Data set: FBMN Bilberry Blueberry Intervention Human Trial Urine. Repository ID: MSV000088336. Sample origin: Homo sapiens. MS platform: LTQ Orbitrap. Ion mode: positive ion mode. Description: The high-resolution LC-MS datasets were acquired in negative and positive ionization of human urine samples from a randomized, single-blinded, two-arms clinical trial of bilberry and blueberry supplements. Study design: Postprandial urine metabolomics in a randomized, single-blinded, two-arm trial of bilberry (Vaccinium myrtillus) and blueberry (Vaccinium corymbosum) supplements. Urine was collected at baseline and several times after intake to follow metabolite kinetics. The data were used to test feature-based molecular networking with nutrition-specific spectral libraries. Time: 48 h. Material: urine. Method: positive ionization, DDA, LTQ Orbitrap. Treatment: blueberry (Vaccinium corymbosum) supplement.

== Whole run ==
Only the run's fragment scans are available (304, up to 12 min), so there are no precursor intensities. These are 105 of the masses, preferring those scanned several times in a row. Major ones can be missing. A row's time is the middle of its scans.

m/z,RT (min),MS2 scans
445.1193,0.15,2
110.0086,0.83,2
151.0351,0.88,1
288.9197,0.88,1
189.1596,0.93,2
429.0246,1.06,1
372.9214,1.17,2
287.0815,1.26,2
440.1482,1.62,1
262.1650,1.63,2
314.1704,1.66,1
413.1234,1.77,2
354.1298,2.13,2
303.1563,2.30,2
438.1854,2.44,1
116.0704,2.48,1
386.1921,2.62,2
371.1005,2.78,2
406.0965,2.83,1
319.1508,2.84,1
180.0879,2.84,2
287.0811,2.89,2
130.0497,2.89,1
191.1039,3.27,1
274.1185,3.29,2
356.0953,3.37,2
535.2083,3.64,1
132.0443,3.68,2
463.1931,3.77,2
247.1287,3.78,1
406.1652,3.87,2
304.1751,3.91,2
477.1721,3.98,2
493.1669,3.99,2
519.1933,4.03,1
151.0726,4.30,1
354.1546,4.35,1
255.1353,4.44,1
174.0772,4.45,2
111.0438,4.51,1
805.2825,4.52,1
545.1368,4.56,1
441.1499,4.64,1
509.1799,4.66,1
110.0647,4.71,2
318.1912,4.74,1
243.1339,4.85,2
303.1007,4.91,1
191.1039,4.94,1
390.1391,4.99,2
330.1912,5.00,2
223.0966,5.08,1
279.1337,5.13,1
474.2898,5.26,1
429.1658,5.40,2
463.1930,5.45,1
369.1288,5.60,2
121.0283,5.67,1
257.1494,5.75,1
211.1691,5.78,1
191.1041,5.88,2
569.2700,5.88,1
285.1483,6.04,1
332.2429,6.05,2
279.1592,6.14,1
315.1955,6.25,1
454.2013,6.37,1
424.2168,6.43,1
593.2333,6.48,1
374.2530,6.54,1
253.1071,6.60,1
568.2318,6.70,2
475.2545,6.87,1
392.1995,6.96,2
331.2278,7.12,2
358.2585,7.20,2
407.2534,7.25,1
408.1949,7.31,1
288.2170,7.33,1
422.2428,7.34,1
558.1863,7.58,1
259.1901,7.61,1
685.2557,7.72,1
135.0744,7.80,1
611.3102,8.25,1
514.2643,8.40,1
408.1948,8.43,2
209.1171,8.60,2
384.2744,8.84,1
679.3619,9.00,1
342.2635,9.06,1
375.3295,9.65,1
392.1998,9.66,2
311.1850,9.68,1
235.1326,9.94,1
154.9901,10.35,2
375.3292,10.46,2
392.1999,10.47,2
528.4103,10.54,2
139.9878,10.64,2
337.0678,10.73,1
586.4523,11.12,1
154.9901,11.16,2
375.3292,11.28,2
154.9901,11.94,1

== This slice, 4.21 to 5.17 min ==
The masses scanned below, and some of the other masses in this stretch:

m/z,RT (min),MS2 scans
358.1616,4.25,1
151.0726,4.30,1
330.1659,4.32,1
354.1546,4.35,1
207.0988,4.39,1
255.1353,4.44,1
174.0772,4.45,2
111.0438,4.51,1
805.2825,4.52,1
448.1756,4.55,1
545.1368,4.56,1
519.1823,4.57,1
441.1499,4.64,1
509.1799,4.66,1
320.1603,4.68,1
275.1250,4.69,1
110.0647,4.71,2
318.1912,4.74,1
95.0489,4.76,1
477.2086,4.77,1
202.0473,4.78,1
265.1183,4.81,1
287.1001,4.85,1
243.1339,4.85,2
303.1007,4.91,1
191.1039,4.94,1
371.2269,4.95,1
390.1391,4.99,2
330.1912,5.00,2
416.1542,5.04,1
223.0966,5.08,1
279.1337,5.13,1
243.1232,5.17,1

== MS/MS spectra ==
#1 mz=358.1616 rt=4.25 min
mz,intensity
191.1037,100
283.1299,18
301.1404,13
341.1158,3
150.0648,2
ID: Tentative composition C18H25NNaO5+. (p = 0.63).
Peak formulas, by exact mass:
  m/z 191.1037 C10H16NaO2+ loss of C8H9NO3
  m/z 283.1299 C16H20NaO3+ loss of C2H5NO2
  m/z 301.1404 C16H22NaO4+ loss of C2H3NO

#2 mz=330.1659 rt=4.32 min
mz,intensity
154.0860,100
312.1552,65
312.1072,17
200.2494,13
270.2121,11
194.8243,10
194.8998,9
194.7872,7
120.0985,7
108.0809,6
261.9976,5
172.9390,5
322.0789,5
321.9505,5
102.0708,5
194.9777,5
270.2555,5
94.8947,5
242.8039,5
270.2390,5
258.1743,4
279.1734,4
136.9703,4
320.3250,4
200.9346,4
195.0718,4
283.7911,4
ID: Tentative composition C14H24N3O6+. (p = 0.57).
Peak formulas, by exact mass:
  m/z 108.0809 C7H10N+
  m/z 154.0860 C8H12NO2+ loss of C6H12N2O4
  m/z 312.1552 C14H22N3O5+ loss of H2O

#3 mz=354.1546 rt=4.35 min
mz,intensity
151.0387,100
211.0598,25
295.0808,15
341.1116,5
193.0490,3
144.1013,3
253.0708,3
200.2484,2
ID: Ion formula C17H24NO7+; adduct and structure open. (p = 1.00).
Peak formulas, by exact mass:
  m/z 151.0387 C8H7O3+
  m/z 211.0598 C10H11O5+ loss of C7H13NO2
  m/z 295.0808 C14H15O7+ loss of C3H9N

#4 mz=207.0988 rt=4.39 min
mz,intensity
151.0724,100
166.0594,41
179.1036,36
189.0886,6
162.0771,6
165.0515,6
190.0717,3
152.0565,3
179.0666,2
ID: Mass differences fit CO to 179.1036. Candidate ion formulas, none certain: C10H16NaO3+, score 0.10. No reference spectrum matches.

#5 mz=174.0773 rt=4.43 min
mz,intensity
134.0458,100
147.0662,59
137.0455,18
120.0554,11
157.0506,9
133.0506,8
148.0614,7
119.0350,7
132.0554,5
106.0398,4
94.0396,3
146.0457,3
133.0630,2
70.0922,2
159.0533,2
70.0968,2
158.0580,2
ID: Ion C8H8N5+, likely [M+H]+ of C8H7N5; structure open. (p = 0.74).
Peak formulas, by exact mass:
  m/z 106.0398 C5H4N3+ loss of C3H4N2
  m/z 119.0350 C5H3N4+ loss of C3H5N
  m/z 120.0554 C6H6N3+ loss of C2H2N2
  m/z 132.0554 C7H6N3+ loss of CH2N2
  m/z 133.0506 C6H5N4+ loss of C2H3N
  m/z 134.0458 C5H4N5+ loss of C3H4
  m/z 147.0662 C7H7N4+ loss of HCN
  m/z 148.0614 C6H6N5+ loss of C2H2
  m/z 157.0506 C8H5N4+ loss of NH3

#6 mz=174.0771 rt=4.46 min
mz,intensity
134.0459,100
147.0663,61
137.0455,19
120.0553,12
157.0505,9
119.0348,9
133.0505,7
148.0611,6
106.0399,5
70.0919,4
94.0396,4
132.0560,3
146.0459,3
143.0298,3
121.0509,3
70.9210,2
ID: Ion C8H8N5+, likely [M+H]+ of C8H7N5; structure open. (p = 0.74).
Peak formulas, by exact mass:
  m/z 106.0399 C5H4N3+ loss of C3H4N2
  m/z 119.0348 C5H3N4+ loss of C3H5N
  m/z 120.0553 C6H6N3+ loss of C2H2N2
  m/z 133.0505 C6H5N4+ loss of C2H3N
  m/z 134.0459 C5H4N5+ loss of C3H4
  m/z 147.0663 C7H7N4+ loss of HCN
  m/z 148.0611 C6H6N5+ loss of C2H2
  m/z 157.0505 C8H5N4+ loss of NH3

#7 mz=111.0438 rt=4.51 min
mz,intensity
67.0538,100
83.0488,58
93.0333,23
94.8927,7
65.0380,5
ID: Ion C6H7O2+, likely [M+H]+ of C6H6O2; structure open. (p = 0.71).
Peak formulas, by exact mass:
  m/z 65.0380 C5H5+ loss of CH2O2
  m/z 67.0538 C5H7+ loss of CO2
  m/z 83.0488 C5H7O+ loss of CO
  m/z 93.0333 C6H5O+ loss of H2O

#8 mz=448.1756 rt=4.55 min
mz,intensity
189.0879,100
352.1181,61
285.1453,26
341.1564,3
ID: Candidate ion formulas, none certain: C21H31NNaO6S+, score 0.09. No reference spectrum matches.

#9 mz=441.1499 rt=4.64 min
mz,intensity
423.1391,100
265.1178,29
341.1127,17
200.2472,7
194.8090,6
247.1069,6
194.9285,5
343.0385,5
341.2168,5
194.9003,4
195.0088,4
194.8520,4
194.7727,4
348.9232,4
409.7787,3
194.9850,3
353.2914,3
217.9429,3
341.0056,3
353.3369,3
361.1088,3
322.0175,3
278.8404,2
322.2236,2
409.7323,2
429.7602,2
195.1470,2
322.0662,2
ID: Mass differences fit H2O to 423.1391, C6H8O6 to 265.1178. Candidate ion formulas, none certain: C19H25N2O10+, score 0.72. The first would be C19H24N2O10 as [M+H]+. Assuming C19H25N2O10+: fragment formulas: 423.1391 C19H23N2O9+, 341.1127 C18H17N2O5+, 265.1178 C13H17N2O4+, 247.1069 C13H15N2O3+. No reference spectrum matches.

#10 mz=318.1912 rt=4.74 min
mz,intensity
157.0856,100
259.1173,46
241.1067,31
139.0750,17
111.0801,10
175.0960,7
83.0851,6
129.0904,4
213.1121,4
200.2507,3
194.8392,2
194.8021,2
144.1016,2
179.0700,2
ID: Ion formula C15H28NO6+; adduct and structure open. (p = 1.00). Likely class: Fatty Acyls.
Peak formulas, by exact mass:
  m/z 83.0851 C6H11+
  m/z 111.0801 C7H11O+
  m/z 129.0904 C7H13O2+ loss of C8H15NO4
  m/z 139.0750 C8H11O2+ loss of C7H17NO4
  m/z 157.0856 C8H13O3+ loss of C7H15NO3
  m/z 175.0960 C8H15O4+ loss of C7H13NO2
  m/z 241.1067 C12H17O5+
  m/z 259.1173 C12H19O6+ loss of C3H9N

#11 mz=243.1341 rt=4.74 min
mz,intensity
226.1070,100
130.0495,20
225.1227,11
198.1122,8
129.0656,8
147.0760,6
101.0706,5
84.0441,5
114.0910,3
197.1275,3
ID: Ion C11H19N2O4+, likely [M+H]+ of C11H18N2O4; structure open. (p = 0.87). Likely class: Carboxylic acids and derivatives.
Peak formulas, by exact mass:
  m/z 84.0441 C4H6NO+ loss of C7H13NO3
  m/z 101.0706 C4H9N2O+ loss of C7H10O3
  m/z 129.0656 C5H9N2O2+ loss of C6H10O2
  m/z 130.0495 C5H8NO3+ loss of C6H11NO
  m/z 147.0760 C5H11N2O3+ loss of C6H8O
  m/z 198.1122 C10H16NO3+ loss of CH3NO
  m/z 225.1227 C11H17N2O3+ loss of H2O
  m/z 226.1070 C11H16NO4+ loss of NH3

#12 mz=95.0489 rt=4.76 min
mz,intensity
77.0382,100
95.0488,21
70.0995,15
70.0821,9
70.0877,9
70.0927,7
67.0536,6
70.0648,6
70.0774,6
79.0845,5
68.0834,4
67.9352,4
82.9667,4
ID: Ion C6H7O+, likely [M+H]+ of C6H6O; structure open. (p = 0.82).
Possible structures for C6H6O [M+H]+ (probability):
  Phenol, Oc1ccccc1 (39%)
  Oxepine, C1=CC=COC=C1 (7%)
  Benzene oxide, C1=CC2OC2C=C1 (5%)
  something else (49%)
Peak formulas, by exact mass:
  m/z 67.0536 C5H7+ loss of CO
  m/z 77.0382 C6H5+ loss of H2O
  m/z 95.0488 C6H7O+ precursor

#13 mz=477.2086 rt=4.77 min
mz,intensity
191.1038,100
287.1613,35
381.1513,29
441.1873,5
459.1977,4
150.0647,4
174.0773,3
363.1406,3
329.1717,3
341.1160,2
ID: Candidate ion formulas, none certain: C23H34NaO9+, score 0.72. The first would be C23H34O9 as [M+Na]+. Assuming C23H34NaO9+: assigned ions: 459.1977 C23H32NaO8+, 381.1513 C17H26NaO8+, 287.1613 C16H24NaO3+, 191.1038 C10H16NaO2+. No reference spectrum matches.

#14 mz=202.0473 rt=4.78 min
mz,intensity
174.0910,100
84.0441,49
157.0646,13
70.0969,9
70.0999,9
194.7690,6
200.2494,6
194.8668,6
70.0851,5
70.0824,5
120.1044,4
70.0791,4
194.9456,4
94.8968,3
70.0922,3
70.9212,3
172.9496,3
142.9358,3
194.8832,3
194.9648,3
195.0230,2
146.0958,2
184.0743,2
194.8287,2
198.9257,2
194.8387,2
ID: Ion formula C9H9NNaO3+; adduct and structure open. This ion alone may not settle the call. Some main peaks are unassigned, so the spectrum may be mixed.

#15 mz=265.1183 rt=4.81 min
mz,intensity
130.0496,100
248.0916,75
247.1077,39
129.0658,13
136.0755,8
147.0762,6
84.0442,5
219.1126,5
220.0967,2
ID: [M+H]+ of Phenylacetylglutamine (C13H16N2O4); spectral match. NC(=O)CCC(NC(=O)Cc1ccccc1)C(=O)O. Compound class: Organic acids and derivatives > Carboxylic acids and derivatives.
Peak formulas, by exact mass:
  m/z 84.0442 C4H6NO+ loss of C9H11NO3
  m/z 129.0658 C5H9N2O2+ loss of C8H8O2
  m/z 130.0496 C5H8NO3+ (*C(CCC(N)=O)C(=O)O)
  m/z 136.0755 C8H10NO+ (*NC(=O)Cc1ccccc1)
  m/z 147.0762 C5H11N2O3+ (*NC(CCC(N)=O)C(=O)O)
  m/z 247.1077 C13H15N2O3+ loss of H2O
  m/z 248.0916 C13H14NO4+ loss of NH3

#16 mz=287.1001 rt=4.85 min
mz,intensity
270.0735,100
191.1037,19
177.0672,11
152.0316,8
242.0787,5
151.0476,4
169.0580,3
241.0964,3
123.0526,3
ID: Elutes with scan 15, and the two masses fit one molecule, C13H16N2O4, as [M+H]+ there and [M+Na]+ here. C13H16N2O4, seen as [M+Na]+; assigned to Phenylacetylglutamine, NC(=O)CCC(NC(=O)Cc1ccccc1)C(=O)O. (p = 0.95). Likely class: Carboxylic acids and derivatives.
Possible structures for C13H16N2O4 [M+Na]+ (probability):
  Phenylacetylglutamine, NC(=O)CCC(NC(=O)Cc1ccccc1)C(=O)O (95%)
  something else (5%)
Peak formulas, by exact mass:
  m/z 152.0316 C5H7NNaO3+ loss of C8H9NO
  m/z 191.1037 C10H16NaO2+ loss of C3N2O2
  m/z 242.0787 C12H13NNaO3+ loss of CH3NO
  m/z 270.0735 C13H13NNaO4+ loss of NH3

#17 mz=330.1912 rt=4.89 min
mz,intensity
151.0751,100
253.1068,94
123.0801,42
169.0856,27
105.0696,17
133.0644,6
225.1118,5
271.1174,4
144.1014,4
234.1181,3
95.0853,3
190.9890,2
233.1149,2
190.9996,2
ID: Ion formula C16H28NO6+; adduct and structure open. (p = 1.00). Likely class: Fatty Acyls.
Peak formulas, by exact mass:
  m/z 105.0696 C8H9+
  m/z 123.0801 C8H11O+
  m/z 133.0644 C9H9O+
  m/z 151.0751 C9H11O2+ loss of C7H17NO4
  m/z 169.0856 C9H13O3+ loss of C7H15NO3
  m/z 225.1118 C12H17O4+ loss of C4H11NO2
  m/z 253.1068 C13H17O5+
  m/z 271.1174 C13H19O6+ loss of C3H9N

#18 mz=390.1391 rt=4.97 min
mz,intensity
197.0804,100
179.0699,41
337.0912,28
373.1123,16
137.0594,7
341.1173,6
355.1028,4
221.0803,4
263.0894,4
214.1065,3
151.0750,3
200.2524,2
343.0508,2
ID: Ion C16H24NO10+, likely [M+NH4]+ of C16H20O10; structure open. (p = 0.99). Likely class: Organooxygen compounds.
Peak formulas, by exact mass:
  m/z 137.0594 C8H9O2+
  m/z 179.0699 C10H11O3+
  m/z 197.0804 C10H13O4+ loss of C6H11NO6
  m/z 221.0803 C12H13O4+ loss of C4H11NO6
  m/z 337.0912 C16H17O8+ loss of 2 H2O + NH3
  m/z 355.1028 C16H19O9+ loss of H2O + NH3
  m/z 373.1123 C16H21O10+ loss of NH3

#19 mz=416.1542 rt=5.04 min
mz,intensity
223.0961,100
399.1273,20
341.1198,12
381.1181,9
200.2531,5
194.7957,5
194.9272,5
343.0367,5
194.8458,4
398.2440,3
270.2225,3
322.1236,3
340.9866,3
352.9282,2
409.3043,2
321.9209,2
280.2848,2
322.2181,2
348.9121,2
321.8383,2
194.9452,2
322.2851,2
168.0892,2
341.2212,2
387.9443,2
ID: Tentative composition C18H26NO10+. (p = 0.57).
Peak formulas, by exact mass:
  m/z 223.0961 C12H15O4+ loss of C6H11NO6
  m/z 381.1181 C18H21O9+ loss of H2O + NH3
  m/z 399.1273 C18H23O10+ loss of NH3

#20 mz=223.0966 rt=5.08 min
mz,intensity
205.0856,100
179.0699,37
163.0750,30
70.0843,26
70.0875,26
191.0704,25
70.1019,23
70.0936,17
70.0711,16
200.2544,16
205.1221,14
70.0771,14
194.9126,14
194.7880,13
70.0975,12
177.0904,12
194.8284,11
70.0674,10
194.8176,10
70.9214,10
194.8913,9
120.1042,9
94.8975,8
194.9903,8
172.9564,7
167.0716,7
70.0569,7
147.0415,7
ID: Ion formula C12H15O4+; adduct and structure open. (p = 1.00).
Possible structures for C12H14O4 [M+H]+ (probability):
  dimecrotic acid, COc1ccc(C(C)=CC(=O)O)c(OC)c1 (17%)
  Decarboxydihydrocitrinone, Cc1c(O)cc(O)c2c1C(C)C(C)OC2=O (4%)
  7,8-dihydroxy-3,5,7-trimethyl-8H-isochromen-6-one, CC1=CC2=C(C)C(=O)C(C)(O)C(O)C2=CO1 (4%)
  something else (75%)
Peak formulas, by exact mass:
  m/z 163.0750 C10H11O2+ loss of C2H4O2
  m/z 177.0904 C11H13O2+ loss of CH2O2
  m/z 179.0699 C10H11O3+ loss of C2H4O
  m/z 191.0704 C11H11O3+ loss of CH4O
  m/z 205.0856 C12H13O3+ loss of H2O

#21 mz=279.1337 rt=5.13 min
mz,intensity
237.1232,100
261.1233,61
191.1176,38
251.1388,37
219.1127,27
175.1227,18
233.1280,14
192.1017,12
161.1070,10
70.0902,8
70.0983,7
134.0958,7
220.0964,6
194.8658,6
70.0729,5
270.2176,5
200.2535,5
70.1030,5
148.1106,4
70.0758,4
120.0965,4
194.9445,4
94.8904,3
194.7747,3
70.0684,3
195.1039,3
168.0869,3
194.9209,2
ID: Ion C14H19N2O4+, likely [M+H]+ of C14H18N2O4; structure open. (p = 0.93).
Peak formulas, by exact mass:
  m/z 134.0958 C9H12N+ loss of C5H7NO4
  m/z 161.1070 C10H13N2+ loss of C4H6O4
  m/z 175.1227 C11H15N2+ loss of C3H4O4
  m/z 191.1176 C11H15N2O+ loss of C3H4O3
  m/z 192.1017 C11H14NO2+ loss of C3H5NO2
  m/z 219.1127 C12H15N2O2+ loss of C2H4O2
  m/z 220.0964 C12H14NO3+ loss of C2H5NO
  m/z 233.1280 C13H17N2O2+ loss of CH2O2
  m/z 237.1232 C12H17N2O3+ loss of C2H2O
  m/z 251.1388 C13H19N2O3+ loss of CO
  m/z 261.1233 C14H17N2O3+ loss of H2O

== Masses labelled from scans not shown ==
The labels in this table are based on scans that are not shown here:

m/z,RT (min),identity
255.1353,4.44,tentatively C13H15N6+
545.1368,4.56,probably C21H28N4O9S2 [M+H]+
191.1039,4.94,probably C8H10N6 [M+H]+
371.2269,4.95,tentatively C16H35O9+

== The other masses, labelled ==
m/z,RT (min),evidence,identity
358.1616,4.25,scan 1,tentatively C18H25NNaO5+
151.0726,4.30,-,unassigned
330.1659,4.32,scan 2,tentatively C14H24N3O6+
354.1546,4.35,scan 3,C17H24NO7+
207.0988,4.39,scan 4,unassigned
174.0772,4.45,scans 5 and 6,probably C8H7N5 [M+H]+
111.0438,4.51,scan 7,probably C6H6O2 [M+H]+
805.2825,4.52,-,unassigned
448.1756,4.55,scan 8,unassigned
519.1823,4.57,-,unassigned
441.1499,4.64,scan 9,unassigned
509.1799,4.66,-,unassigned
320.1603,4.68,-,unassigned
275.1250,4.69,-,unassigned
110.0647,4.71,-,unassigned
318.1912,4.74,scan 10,C15H28NO6+
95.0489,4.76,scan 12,probably C6H6O [M+H]+
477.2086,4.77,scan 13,unassigned
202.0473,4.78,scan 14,probably C9H9NNaO3+ (the spectrum may be mixed)
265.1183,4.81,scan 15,"putatively Phenylacetylglutamine, C13H16N2O4 [M+H]+"
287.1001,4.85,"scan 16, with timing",probably [M+Na]+ of the molecule that gives 265.1183 (putatively Phenylacetylglutamine)
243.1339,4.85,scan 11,probably C11H18N2O4 [M+H]+
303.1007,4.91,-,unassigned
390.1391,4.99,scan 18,probably C16H20O10 [M+NH4]+
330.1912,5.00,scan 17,C16H28NO6+
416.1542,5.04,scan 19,tentatively C18H26NO10+
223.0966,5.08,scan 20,C12H15O4+
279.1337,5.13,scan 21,probably C14H18N2O4 [M+H]+
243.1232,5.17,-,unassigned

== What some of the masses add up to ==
- At 4.81 min, 2 masses probably come from one molecule, putatively Phenylacetylglutamine (C13H16N2O4): 265.1183 [M+H]+ and 287.1001 [M+Na]+.